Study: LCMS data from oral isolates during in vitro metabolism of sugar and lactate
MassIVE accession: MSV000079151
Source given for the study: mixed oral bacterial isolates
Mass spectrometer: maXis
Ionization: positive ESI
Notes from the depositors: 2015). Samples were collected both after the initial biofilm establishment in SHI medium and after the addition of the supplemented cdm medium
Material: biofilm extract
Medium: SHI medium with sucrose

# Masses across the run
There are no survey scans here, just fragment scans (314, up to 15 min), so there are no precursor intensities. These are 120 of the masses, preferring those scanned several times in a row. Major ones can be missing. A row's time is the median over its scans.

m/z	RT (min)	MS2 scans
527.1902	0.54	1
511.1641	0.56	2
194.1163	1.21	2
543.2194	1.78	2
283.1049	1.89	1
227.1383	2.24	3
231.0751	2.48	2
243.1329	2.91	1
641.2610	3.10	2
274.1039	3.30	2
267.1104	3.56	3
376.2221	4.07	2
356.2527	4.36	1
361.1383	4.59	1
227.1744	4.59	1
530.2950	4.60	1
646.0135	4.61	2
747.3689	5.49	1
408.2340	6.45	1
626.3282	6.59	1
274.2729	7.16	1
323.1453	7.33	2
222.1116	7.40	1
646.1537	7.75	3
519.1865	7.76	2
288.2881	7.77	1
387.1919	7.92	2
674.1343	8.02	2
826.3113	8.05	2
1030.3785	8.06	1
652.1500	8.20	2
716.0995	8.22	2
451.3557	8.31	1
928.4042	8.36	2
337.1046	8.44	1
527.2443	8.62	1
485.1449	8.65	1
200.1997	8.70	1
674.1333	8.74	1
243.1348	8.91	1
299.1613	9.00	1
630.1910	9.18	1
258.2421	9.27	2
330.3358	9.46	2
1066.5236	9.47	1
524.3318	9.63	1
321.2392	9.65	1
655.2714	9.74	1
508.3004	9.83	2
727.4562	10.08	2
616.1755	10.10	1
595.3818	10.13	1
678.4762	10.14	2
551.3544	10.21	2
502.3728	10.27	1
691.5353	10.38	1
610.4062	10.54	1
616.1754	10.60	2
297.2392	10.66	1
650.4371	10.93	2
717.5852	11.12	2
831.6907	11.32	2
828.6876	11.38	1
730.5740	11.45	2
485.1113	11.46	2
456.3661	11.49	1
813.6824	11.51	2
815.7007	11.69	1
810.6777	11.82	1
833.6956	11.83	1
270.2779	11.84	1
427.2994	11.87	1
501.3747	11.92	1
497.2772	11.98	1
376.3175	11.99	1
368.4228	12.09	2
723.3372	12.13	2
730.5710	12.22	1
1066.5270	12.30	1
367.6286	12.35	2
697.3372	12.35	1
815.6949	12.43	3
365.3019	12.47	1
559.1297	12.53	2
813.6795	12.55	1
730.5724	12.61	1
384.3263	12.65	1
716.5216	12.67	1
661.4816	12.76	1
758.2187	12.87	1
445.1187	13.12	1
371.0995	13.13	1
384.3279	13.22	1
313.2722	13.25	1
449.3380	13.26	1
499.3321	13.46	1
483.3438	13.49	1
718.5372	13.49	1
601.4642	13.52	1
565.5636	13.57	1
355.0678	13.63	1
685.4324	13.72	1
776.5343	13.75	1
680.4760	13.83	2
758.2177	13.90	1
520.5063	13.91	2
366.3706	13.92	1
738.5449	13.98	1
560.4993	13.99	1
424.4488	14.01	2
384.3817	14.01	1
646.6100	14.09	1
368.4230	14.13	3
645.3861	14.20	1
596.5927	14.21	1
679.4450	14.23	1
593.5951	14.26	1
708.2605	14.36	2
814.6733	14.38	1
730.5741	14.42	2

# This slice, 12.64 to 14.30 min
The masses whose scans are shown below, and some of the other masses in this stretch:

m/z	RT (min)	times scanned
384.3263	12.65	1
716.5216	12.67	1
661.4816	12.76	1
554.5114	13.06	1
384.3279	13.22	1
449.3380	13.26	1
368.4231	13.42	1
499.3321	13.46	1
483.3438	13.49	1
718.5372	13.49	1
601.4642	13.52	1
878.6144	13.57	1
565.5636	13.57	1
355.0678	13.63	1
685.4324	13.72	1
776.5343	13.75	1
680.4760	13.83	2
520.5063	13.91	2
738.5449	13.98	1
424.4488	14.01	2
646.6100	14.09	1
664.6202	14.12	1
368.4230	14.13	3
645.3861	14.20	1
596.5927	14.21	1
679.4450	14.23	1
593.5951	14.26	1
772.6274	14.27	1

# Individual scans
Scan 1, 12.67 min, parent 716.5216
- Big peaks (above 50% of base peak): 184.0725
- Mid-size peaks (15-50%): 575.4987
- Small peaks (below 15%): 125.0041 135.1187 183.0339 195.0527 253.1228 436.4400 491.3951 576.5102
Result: Precursor loses C2H8NO4P to 575.4987. Fragment formulas: 576.5102 C33H71NO4P+, 184.0725 C5H15NO4P+. Tentative composition C39H75NO8P+. Estimated probability 0.87. Class: Glycerophospholipids.

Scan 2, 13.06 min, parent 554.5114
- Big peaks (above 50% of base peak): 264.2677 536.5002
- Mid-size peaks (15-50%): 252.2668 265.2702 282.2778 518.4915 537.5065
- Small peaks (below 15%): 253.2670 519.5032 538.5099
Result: Fragments: 536.5002 C34H66NO3+, 264.2677 C18H34N+. Ion C34H68NO4+, likely [M+H]+ of C34H67NO4; structure open. Estimated probability 0.98. Class: Organooxygen compounds.

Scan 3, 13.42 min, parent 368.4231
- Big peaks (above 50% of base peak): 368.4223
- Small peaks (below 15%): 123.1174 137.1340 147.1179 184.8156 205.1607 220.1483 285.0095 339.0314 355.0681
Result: Fragments with one fitting formula: 137.1340 C10H17+, 123.1174 C9H15+. No confident formula. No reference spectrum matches.

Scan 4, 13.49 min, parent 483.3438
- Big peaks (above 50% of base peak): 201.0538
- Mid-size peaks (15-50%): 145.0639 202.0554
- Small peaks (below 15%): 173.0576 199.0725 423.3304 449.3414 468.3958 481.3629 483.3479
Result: Candidate ion formulas, none certain: C24H52O7P+ 0.42. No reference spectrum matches.

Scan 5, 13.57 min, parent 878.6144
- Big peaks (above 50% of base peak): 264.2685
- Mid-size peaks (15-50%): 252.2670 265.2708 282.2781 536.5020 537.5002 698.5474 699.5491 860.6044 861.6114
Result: Precursor loses H2O to 860.6044, C6H12O6 to 698.5474. Fragments: 536.5020 C34H66NO3+, 264.2685 C18H34N+. Tentative composition C46H89NO12P+. Estimated probability 0.58.

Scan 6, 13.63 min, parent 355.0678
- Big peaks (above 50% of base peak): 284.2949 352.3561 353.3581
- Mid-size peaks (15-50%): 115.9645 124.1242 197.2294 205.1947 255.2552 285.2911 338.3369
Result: No confident formula. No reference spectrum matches.

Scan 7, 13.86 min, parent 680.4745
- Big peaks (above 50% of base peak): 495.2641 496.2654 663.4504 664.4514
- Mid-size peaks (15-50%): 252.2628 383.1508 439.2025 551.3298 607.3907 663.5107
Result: Peaks explained: 664.4514 C41H63NO4P+, 663.4504 C42H64O4P+, 551.3298 C34H48O4P+, 496.2654 C29H39NO4P+, 495.2641 C30H40O4P+, 439.2025 C26H32O4P+. Tentative composition C42H67NO4P+. Estimated probability 0.83. Class: Organic phosphoric acids and derivatives.

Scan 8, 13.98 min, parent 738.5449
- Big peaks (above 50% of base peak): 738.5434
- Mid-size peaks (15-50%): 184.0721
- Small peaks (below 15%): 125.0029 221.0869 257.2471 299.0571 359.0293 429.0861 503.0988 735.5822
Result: Peaks explained: 257.2471 C16H33O2+, 184.0721 C5H15NO4P+. [M+H]+ of PC O-34:5, C42H76NO7P (rule-based lipid annotation). Sum composition; the individual chains are not resolved.

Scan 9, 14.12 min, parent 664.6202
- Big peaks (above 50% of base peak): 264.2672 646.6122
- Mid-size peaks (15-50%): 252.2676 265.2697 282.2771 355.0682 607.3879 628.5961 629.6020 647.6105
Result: Precursor loses 2 H2O to 628.5961. Peaks explained: 646.6122 C42H80NO3+, 628.5961 C42H78NO2+, 282.2771 C18H36NO+, 264.2672 C18H34N+, 252.2676 C17H34N+. Tentative composition C42H82NO4+. Estimated probability 0.58.

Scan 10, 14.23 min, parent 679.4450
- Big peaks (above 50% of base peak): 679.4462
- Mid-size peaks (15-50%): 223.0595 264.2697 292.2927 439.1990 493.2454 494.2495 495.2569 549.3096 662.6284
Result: No confident formula. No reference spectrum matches.

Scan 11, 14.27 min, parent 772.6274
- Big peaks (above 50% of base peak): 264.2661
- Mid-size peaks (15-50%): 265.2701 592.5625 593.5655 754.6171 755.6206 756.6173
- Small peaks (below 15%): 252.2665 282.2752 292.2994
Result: Assigned ions: 754.6171 C44H84NO8+, 593.5655 C42H73O+, 592.5625 C38H74NO3+, 264.2661 C18H34N+. Ion C44H86NO9+, likely [M+H]+ of C44H85NO9; structure open. Estimated probability 0.94. Class: Fatty Acyls.

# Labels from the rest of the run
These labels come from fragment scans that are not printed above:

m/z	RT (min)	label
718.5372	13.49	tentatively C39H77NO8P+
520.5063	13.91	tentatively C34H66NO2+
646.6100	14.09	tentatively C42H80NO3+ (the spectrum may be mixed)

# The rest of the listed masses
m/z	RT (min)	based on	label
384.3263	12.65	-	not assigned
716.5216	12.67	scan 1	tentatively C39H75NO8P+
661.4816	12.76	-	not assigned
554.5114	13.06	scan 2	probably C34H67NO4 [M+H]+
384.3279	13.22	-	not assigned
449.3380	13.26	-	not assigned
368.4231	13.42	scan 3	not assigned
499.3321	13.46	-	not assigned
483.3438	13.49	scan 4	not assigned
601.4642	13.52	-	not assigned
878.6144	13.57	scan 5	tentatively C46H89NO12P+
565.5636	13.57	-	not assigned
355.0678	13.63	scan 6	not assigned
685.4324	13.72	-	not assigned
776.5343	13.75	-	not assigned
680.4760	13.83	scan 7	tentatively C42H67NO4P+
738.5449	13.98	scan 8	PC O-34:5, C42H76NO7P [M+H]+
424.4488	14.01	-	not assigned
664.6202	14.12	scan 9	tentatively C42H82NO4+
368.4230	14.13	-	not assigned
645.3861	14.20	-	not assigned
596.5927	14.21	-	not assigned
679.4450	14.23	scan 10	not assigned
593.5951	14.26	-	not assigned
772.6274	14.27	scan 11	probably C44H85NO9 [M+H]+